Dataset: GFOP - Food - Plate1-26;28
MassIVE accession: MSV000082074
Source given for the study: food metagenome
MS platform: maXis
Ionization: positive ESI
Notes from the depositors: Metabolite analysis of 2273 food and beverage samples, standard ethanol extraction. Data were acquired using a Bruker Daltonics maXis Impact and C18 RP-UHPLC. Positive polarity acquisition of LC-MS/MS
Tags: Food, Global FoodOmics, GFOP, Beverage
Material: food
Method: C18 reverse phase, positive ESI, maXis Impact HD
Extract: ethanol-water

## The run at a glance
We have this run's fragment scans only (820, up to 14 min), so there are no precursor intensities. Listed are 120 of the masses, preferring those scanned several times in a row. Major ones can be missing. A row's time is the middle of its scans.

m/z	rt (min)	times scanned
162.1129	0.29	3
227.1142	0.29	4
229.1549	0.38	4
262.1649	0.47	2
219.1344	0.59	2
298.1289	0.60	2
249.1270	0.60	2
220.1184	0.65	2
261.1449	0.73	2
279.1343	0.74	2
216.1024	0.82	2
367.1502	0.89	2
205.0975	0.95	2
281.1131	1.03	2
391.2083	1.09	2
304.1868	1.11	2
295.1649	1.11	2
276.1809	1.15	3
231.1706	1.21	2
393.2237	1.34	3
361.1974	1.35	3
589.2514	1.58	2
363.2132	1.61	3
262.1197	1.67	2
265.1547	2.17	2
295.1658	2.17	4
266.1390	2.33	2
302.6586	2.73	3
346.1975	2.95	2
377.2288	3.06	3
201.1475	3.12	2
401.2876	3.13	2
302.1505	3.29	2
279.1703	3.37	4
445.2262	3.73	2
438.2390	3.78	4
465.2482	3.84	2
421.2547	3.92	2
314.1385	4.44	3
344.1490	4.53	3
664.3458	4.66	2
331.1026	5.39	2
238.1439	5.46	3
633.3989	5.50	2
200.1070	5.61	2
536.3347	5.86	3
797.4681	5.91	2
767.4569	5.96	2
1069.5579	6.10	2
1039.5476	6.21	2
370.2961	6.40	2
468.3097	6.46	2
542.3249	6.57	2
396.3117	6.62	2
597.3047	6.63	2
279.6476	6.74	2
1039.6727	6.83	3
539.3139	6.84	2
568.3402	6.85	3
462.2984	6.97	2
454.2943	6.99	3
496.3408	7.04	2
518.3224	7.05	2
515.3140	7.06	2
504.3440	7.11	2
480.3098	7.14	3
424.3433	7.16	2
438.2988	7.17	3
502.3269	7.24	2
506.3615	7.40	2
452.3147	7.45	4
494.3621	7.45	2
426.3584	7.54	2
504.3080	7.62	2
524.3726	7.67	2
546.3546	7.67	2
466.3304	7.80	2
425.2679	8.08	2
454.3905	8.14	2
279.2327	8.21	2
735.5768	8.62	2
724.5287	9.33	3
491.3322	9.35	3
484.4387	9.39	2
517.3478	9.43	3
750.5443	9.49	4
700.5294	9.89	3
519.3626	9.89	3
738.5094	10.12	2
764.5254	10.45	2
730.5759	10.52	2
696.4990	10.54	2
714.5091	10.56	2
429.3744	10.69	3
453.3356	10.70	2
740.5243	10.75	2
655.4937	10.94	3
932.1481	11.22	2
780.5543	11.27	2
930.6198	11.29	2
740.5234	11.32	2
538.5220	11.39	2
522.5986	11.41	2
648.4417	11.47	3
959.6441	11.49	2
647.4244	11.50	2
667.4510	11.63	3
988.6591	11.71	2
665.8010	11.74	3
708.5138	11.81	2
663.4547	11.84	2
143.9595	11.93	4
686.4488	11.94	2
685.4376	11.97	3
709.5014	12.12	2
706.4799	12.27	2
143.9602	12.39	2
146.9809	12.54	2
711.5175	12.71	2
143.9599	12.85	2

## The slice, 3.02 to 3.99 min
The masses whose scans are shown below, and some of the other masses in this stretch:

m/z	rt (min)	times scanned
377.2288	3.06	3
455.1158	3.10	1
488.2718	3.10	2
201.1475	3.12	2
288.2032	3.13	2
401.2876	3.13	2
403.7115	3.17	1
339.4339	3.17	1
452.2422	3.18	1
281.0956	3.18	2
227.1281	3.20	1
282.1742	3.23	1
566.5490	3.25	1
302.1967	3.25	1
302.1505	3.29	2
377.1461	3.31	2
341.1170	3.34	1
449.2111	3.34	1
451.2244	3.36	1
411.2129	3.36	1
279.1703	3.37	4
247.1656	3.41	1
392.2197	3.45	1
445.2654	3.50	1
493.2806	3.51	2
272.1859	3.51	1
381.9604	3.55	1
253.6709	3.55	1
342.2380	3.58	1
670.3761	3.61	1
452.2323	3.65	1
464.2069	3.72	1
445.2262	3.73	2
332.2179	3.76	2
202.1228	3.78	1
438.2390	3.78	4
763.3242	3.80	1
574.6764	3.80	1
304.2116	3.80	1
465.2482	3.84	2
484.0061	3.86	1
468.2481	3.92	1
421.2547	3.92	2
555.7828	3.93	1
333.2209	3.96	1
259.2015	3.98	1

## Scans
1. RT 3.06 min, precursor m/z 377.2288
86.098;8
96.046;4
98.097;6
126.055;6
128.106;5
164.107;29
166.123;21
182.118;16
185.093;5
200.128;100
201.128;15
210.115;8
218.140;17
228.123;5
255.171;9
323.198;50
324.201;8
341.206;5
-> Likely formula C17H32N2O7 ([M+H]+, ion C17H33N2O7+). Estimated probability 0.81.
Peaks:
- 341.206: C17H29N2O5+ loss of 2 H2O
- 323.198: C17H27N2O4+ loss of 3 H2O
- 255.171: C13H23N2O3+
- 228.123: C11H18NO4+
- 218.140: C10H20NO4+
- 201.128: C14H17O+
- 200.128: C10H18NO3+
- 185.093: C8H13N2O3+
- 182.118: C10H16NO2+
- 166.123: C10H16NO+
- 164.107: C10H14NO+
- 128.106: C7H14NO+
- 126.055: C6H8NO2+
- 98.097: C6H12N+

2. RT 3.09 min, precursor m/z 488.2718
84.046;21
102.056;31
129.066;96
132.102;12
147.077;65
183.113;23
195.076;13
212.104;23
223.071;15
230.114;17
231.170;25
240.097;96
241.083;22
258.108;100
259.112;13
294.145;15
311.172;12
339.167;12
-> Likely formula C21H37N5O8 ([M+H]+, ion C21H38N5O8+). Estimated probability 0.99.
Peaks:
- 339.167: C15H23N4O5+
- 294.145: C14H20N3O4+
- 258.108: C10H16N3O5+
- 241.083: C10H13N2O5+
- 240.097: C10H14N3O4+
- 231.170: C11H23N2O3+
- 230.114: C9H16N3O4+
- 223.071: C10H11N2O4+
- 212.104: C9H14N3O3+
- 195.076: C9H11N2O3+
- 183.113: C9H15N2O2+
- 147.077: C5H11N2O3+
- 132.102: C6H14NO2+
- 129.066: C5H9N2O2+
- 102.056: C4H8NO2+
Possible structures for C21H37N5O8 [M+H]+ (probability):
- 0.13 CC(C)CC(NC(=O)C(NC(=O)C(CCC(N)=O)NC(=O)C(N)CCC(=O)O)C(C)C)C(=O)O (in silico)
- 0.04 CCC(C)C(NC(=O)C(NC(=O)C(CCC(N)=O)NC(=O)C(N)CCC(=O)O)C(C)C)C(=O)O (in silico)
- 0.83 other

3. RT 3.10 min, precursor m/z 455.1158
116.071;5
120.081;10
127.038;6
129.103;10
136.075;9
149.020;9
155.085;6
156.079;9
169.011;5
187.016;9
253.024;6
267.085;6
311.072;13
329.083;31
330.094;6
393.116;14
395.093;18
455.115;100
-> Small ions: 129.103 C6H13N2O+, 120.081 C8H10N+, 116.071 C5H10NO2+. Often a marker: 120.081 (phenylalanine immonium); isomers are possible.

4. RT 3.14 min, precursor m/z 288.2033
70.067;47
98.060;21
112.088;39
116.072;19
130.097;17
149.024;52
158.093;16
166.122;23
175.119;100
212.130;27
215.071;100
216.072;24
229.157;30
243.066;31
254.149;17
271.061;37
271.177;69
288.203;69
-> Ion formula C12H26N5O3+; adduct and structure open. Estimated probability 0.95.
Peaks:
- 288.203: C12H26N5O3+ (precursor)
- 271.177: C12H23N4O3+ loss of NH3
- 229.157: C11H21N2O3+ loss of CH5N3
- 175.119: C6H15N4O2+
- 166.122: C8H14N4+•
- 158.093: C6H12N3O2+
- 149.024: C8H5O3+
- 116.072: C5H10NO2+
- 112.088: C5H10N3+
- 98.060: C5H8NO+
Possible structures for C12H25N5O3 [M+H]+ (probability):
- 0.07 LR dipeptide, CC(C)CC(N)C(=O)NC(CCCN=C(N)N)C(=O)O
- 0.03 Arginylleucine, CC(C)CC(NC(=O)C(N)CCCNC(=N)N)C(=O)O
- 0.03 CCC(C)C(NC(=O)C(N)CCCN=C(N)N)C(=O)O
- 0.87 other

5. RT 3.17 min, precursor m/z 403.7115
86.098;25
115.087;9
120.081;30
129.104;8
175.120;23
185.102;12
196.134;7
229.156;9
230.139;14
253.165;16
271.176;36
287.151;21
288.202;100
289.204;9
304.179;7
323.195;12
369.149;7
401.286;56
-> Small ions: 120.081 C8H10N+, 115.087 C5H11N2O+. Often a marker: 120.081 (phenylalanine immonium); isomers are possible.

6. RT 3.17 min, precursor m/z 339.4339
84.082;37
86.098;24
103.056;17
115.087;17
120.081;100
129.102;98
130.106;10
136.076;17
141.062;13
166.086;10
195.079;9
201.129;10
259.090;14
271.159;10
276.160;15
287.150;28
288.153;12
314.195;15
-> Small ions: 120.081 C8H10N+, 115.087 C5H11N2O+, 84.082 C5H10N+. Often a marker: 120.081 (phenylalanine immonium), 84.082 (lysine or pipecolate immonium); isomers are possible.

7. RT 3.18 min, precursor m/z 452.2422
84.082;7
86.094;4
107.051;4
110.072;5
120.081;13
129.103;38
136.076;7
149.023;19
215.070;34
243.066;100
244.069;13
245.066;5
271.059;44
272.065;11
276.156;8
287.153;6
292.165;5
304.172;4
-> Small ions: 129.103 C6H13N2O+, 120.081 C8H10N+, 84.082 C5H10N+.

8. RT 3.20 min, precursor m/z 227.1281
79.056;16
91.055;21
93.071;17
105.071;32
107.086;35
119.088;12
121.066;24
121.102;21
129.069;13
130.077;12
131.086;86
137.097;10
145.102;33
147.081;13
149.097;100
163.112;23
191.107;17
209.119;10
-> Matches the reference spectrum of 12-hydroxyjasmonic acid. Formula C12H18O4, ion [M+H]+, structure O=C(O)CC1CCC(=O)C1CC=CCCO.
Peaks:
- 209.119: C12H17O3+ loss of H2O
- 191.107: C12H15O2+ loss of 2 H2O
- 163.112: C11H15O+ loss of CH2O2 + H2O
- 149.097: C10H13O+ loss of C2H6O3
- 147.081: C10H11O+
- 145.102: C11H13+
- 137.097: C9H13O+ loss of C3H6O3
- 131.086: C10H11+
- 130.077: C10H10+•
- 129.069: C10H9+
- 121.102: C9H13+
- 121.066: C8H9O+
- 107.086: C8H11+
- 105.071: C8H9+
- 93.071: C7H9+
- 91.055: C7H7+

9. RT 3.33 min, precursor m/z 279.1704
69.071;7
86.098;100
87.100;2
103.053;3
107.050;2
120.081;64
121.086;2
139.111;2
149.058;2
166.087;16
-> Putatively H-Leu-Phe-OH (C15H22N2O3, [M+H]+): CC(C)CC(N)C(=O)NC(Cc1ccccc1)C(=O)O Regioisomers cannot be ruled out by MS2.
Peaks:
- 166.087: C9H12NO2+
- 120.081: C8H10N+
- 69.071: C5H9+

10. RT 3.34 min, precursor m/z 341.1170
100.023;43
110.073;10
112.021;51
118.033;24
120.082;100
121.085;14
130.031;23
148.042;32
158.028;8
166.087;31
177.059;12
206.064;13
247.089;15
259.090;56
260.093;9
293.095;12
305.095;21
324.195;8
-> Likely formula C15H20N2O5S ([M+H]+, ion C15H21N2O5S+). Estimated probability 0.79.
Peaks:
- 305.095: C15H17N2O3S+ loss of 2 H2O
- 293.095: C14H17N2O3S+ loss of CH4O2
- 259.090: C14H15N2OS+
- 206.064: C11H12NOS+
- 177.059: C7H13O3S+
- 166.087: C9H12NO2+
- 158.028: C6H8NO2S+
- 148.042: C5H10NO2S+
- 120.082: C8H10N+
- 118.033: C4H8NOS+
- 112.021: C5H6NS+
- 100.023: C4H6NS+
Possible structures for C15H20N2O5S [M+H]+ (probability):
- 0.05 CC(O)C(NC(=O)CS)C(=O)NC(Cc1ccccc1)C(=O)O
- 0.04 CS(=O)CCC(NC=O)C(=O)NC(Cc1ccccc1)C(=O)O (in silico)
- 0.04 O=C(CO)NC(CCS)C(=O)NC(Cc1ccccc1)C(=O)O
- 0.04 CC(O)C(=O)NC(CS)C(=O)NC(Cc1ccccc1)C(=O)O (in silico)
- 0.03 CSC(CC(N)C(=O)NC(Cc1ccccc1)C(=O)O)C(=O)O (in silico)
- 0.80 other

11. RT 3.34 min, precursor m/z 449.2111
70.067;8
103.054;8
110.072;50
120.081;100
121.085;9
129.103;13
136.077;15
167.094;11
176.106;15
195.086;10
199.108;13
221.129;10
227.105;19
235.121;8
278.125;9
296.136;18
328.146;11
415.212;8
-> Small ions: 129.103 C6H13N2O+, 120.081 C8H10N+, 103.054 C8H7+. Often a marker: 120.081 (phenylalanine immonium); isomers are possible.

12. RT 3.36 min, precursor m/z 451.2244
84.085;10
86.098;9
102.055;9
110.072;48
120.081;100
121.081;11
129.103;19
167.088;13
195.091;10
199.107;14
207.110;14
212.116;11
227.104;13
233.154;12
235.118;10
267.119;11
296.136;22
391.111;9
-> Small ions: 120.081 C8H10N+, 102.055 C4H8NO2+. Often a marker: 120.081 (phenylalanine immonium); isomers are possible.

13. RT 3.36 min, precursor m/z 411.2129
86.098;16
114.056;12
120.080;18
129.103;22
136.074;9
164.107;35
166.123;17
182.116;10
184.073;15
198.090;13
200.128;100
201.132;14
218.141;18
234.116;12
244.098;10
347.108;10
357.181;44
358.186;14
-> Candidate ion formulas, none certain: C19H28N6NaO3+, score 0.20. Precursor loses 3 H2O to 357.181. Small ions: 166.123 C10H16NO+, 129.103 C6H13N2O+, 120.080 C8H10N+, 114.056 C5H8NO2+. Often a marker: 120.080 (phenylalanine immonium); isomers are possible.

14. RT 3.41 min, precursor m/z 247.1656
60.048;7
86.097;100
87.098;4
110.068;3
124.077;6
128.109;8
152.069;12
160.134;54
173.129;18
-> Likely formula C11H22N2O4 ([M+H]+, ion C11H23N2O4+). Estimated probability 0.98.
Peaks:
- 173.129: C8H17N2O2+ loss of C3H6O2
- 160.134: C8H18NO2+ loss of C3H5NO2
- 124.077: C7H10NO+
- 86.097: C5H12N+
Possible structures for C11H22N2O4 [M+H]+ (probability):
- 0.19 CCOC(=O)C(NC(=O)C(N)CO)C(C)CC (in silico)
- 0.81 other

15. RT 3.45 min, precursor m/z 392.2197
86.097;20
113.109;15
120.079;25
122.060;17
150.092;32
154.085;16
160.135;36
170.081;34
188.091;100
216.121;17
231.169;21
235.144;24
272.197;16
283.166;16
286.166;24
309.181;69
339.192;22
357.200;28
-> Small ions: 150.092 C9H12NO+, 86.097 C5H12N+. Often a marker: 86.097 (leucine or isoleucine immonium); isomers are possible.

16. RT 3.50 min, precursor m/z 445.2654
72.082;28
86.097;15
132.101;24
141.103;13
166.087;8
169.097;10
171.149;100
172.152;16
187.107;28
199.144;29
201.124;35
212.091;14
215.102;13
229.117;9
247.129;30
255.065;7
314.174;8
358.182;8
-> Likely formula C20H36N4O7 ([M+H]+, ion C20H37N4O7+). Estimated probability 0.98.
Peaks:
- 247.129: C10H19N2O5+
- 215.102: C9H15N2O4+
- 212.091: C8H12N4O3+•
- 201.124: C9H17N2O3+
- 199.144: C10H19N2O2+
- 187.107: C8H15N2O3+
- 171.149: C9H19N2O+
- 169.097: C8H13N2O2+
- 166.087: C9H12NO2+
- 141.103: C7H13N2O+
- 132.101: C6H14NO2+
- 86.097: C5H12N+
Possible structures for C20H36N4O7 [M+H]+ (probability):
- 0.16 CC(C)CC(NC(=O)C(CC(=O)O)NC(=O)C(NC(=O)C(N)C(C)C)C(C)C)C(=O)O (in silico)
- 0.05 CCC(C)C(NC(=O)C(CC(=O)O)NC(=O)C(NC(=O)C(N)C(C)C)C(C)C)C(=O)O (in silico)
- 0.79 other

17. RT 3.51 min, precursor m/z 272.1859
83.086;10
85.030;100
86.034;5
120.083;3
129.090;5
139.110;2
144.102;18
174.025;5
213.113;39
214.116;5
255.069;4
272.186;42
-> Lipid: CAR 7:1 (C14H25NO4, [M+H]+).
Peaks:
- 272.186: C14H26NO4+ (precursor)
- 213.113: C11H17O4+ loss of C3H9N
- 144.102: C7H14NO2+
- 83.086: C6H11+

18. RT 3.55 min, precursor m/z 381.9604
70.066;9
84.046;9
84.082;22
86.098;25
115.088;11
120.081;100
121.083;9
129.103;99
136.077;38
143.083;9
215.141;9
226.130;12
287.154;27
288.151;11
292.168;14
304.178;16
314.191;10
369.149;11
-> Small ions: 136.077 C8H10NO+, 129.103 C6H13N2O+, 120.081 C8H10N+, 86.098 C5H12N+, 84.046 C4H6NO+, 70.066 C4H8N+. Often a marker: 136.077 (tyrosine immonium), 120.081 (phenylalanine immonium), 86.098 (leucine or isoleucine immonium); isomers are possible.

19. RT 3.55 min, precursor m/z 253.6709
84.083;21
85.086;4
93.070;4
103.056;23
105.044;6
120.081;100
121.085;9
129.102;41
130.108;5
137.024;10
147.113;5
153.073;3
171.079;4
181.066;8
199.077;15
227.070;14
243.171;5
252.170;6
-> Not annotated.

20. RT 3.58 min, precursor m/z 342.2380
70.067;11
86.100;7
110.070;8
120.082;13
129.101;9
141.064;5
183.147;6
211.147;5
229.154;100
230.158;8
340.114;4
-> Likely formula C17H31N3O4 ([M+H]+, ion C17H32N3O4+). A better scan would help confirm this. Estimated probability 0.90.
Peaks:
- 229.154: C11H21N2O3+
- 120.082: C8H10N+

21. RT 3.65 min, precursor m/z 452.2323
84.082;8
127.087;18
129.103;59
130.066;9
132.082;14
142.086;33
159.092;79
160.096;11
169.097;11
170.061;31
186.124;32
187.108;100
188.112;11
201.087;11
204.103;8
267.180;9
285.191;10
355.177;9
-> Small ions: 159.092 C10H11N2+, 130.066 C9H8N+, 129.103 C6H13N2O+. Often a marker: 159.092 (tryptophan immonium); isomers are possible.

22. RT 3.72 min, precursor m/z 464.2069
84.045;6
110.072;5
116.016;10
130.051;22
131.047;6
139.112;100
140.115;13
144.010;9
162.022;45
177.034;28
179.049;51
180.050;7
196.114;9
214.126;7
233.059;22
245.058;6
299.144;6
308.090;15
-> Level 3: C19H33N3O8S | [M+H]+ | 4-hydroxynonenal glutathione or isomer | C(CC(N)C(=O)O)C(=O)NC(CSC(CC=O)C(O)CCCCC)C(=O)NCC(=O)O.
Peaks:
- 139.112: C9H15O+
- 130.051: C5H8NO3+
- 116.016: C4H6NOS+
- 84.045: C4H6NO+

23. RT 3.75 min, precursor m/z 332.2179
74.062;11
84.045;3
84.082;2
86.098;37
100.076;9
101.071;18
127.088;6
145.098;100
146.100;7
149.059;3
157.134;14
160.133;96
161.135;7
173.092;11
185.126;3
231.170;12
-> Likely formula C15H29N3O5 ([M+H]+, ion C15H30N3O5+). Estimated probability 0.99.
Peaks:
- 231.170: C11H23N2O3+
- 173.092: C7H13N2O3+
- 160.133: C8H18NO2+
- 157.134: C8H17N2O+
- 145.098: C6H13N2O2+
- 127.088: C6H11N2O+
- 101.071: C4H9N2O+
- 100.076: C5H10NO+
Possible structures for C15H29N3O5 [M+H]+ (probability):
- 0.13 CCOC(=O)C(CC(C)C)NC(=O)C(C)NC(=O)C(N)C(C)O (in silico)
- 0.87 other

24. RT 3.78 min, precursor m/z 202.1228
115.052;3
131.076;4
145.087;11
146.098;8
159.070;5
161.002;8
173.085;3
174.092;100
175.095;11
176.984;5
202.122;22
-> Ion formula probably C13H16NO+. May be an in-source fragment. Estimated probability 0.73.
Peaks:
- 202.122: C13H16NO+ (precursor)
- 174.092: C11H12NO+ loss of C2H4
- 146.098: C10H12N+ loss of C3H4O

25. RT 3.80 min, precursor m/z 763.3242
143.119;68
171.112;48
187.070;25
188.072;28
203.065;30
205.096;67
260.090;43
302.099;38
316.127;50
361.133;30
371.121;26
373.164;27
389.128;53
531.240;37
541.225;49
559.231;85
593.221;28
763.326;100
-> Ion formula probably C33H47N8O13+. Estimated probability 0.68.
Peaks:
- 763.326: C33H47N8O13+ (precursor)
- 260.090: C10H10N7O2+
- 205.096: C9H11N5O+•
- 203.065: C5H9N5O4+•
- 188.072: C11H10NO2+
- 187.070: C5H9N5O3+•
- 143.119: C7H15N2O+

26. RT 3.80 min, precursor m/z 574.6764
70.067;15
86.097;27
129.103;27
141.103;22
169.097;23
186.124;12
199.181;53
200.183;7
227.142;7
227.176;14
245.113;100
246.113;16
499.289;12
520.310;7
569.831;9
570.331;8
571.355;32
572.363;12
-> Small ions: 141.103 C7H13N2O+, 86.097 C5H12N+. Often a marker: 86.097 (leucine or isoleucine immonium); isomers are possible.

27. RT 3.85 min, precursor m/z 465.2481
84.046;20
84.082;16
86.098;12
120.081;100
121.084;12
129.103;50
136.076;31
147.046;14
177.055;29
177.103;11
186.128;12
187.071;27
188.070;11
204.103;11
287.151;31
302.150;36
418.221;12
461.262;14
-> Small ions: 129.103 C6H13N2O+, 120.081 C8H10N+. Often a marker: 120.081 (phenylalanine immonium); isomers are possible.

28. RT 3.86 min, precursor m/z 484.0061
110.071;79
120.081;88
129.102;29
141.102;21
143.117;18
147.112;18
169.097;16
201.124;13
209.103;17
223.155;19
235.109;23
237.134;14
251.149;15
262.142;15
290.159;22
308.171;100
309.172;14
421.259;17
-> Small ions: 120.081 C8H10N+, 110.071 C5H8N3+. Often a marker: 120.081 (phenylalanine immonium), 110.071 (histidine immonium); isomers are possible.

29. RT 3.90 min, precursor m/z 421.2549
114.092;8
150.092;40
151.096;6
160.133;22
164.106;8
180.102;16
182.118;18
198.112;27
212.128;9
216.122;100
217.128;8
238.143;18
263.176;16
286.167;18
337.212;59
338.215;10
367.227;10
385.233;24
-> Ion formula probably C19H37N2O8+. Estimated probability 0.50.
Peaks:
- 385.233: C19H33N2O6+ loss of 2 H2O
- 337.212: C18H29N2O4+
- 286.167: C14H24NO5+
- 216.122: C10H18NO4+
- 212.128: C11H18NO3+
- 198.112: C10H16NO3+
- 182.118: C10H16NO2+
- 180.102: C10H14NO2+
- 160.133: C8H18NO2+
- 150.092: C9H12NO+
- 114.092: C6H12NO+
Possible structures for C19H36N2O8 [M+H]+ (probability):
- 0.11 CCOC(=O)C(CC(C)C)NC(=O)C(NCC(=O)C(O)C(O)C(O)CO)C(C)C (in silico)
- 0.89 other

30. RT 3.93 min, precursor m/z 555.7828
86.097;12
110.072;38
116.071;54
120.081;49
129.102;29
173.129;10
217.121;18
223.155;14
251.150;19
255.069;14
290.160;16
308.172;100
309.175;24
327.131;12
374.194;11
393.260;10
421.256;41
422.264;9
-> Small ions: 120.081 C8H10N+, 116.071 C5H10NO2+, 86.097 C5H12N+. Often a marker: 120.081 (phenylalanine immonium); isomers are possible.

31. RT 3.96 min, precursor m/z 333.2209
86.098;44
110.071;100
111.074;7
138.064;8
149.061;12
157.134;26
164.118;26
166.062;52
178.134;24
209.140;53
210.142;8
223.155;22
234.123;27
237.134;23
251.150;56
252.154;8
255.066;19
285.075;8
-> Small ions: 110.071 C5H8N3+. Often a marker: 110.071 (histidine immonium); isomers are possible.

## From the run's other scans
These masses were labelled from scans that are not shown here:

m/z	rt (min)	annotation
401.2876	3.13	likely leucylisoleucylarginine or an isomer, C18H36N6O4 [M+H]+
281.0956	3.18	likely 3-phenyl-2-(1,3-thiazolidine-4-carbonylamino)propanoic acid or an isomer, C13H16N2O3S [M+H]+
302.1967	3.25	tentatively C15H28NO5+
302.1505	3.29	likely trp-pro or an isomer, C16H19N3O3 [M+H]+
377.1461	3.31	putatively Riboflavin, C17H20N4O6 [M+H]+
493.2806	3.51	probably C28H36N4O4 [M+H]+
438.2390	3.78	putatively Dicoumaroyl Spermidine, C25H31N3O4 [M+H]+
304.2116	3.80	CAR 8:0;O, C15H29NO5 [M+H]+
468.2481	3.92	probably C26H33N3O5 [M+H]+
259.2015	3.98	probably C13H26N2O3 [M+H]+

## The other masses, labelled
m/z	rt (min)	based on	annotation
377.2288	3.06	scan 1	probably C17H32N2O7 [M+H]+
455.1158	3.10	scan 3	unknown
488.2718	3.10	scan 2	probably C21H37N5O8 [M+H]+
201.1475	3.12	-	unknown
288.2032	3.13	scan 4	C12H26N5O3+
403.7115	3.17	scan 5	unknown
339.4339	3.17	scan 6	unknown
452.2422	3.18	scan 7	unknown
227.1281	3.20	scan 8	putatively 12-hydroxyjasmonic acid, C12H18O4 [M+H]+
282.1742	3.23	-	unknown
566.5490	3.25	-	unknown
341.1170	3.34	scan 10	probably C15H20N2O5S [M+H]+
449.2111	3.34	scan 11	unknown
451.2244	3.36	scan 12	unknown
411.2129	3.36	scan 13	unknown
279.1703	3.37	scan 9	putatively H-Leu-Phe-OH or an isomer, C15H22N2O3 [M+H]+
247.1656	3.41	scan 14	probably C11H22N2O4 [M+H]+
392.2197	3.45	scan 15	unknown
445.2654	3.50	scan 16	probably C20H36N4O7 [M+H]+
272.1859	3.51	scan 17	CAR 7:1, C14H25NO4 [M+H]+
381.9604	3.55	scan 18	unknown
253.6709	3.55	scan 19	unknown
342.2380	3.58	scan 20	probably C17H31N3O4 [M+H]+
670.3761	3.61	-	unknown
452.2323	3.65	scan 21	unknown
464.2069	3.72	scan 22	tentatively 4-hydroxynonenal glutathione or an isomer, C19H33N3O8S [M+H]+
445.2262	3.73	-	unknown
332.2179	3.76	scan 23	probably C15H29N3O5 [M+H]+
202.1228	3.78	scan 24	tentatively C13H16NO+
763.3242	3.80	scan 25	tentatively C33H47N8O13+
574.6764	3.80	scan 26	unknown
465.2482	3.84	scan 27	unknown
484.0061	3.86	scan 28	unknown
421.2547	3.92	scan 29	tentatively C19H37N2O8+
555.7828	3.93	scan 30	unknown
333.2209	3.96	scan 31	unknown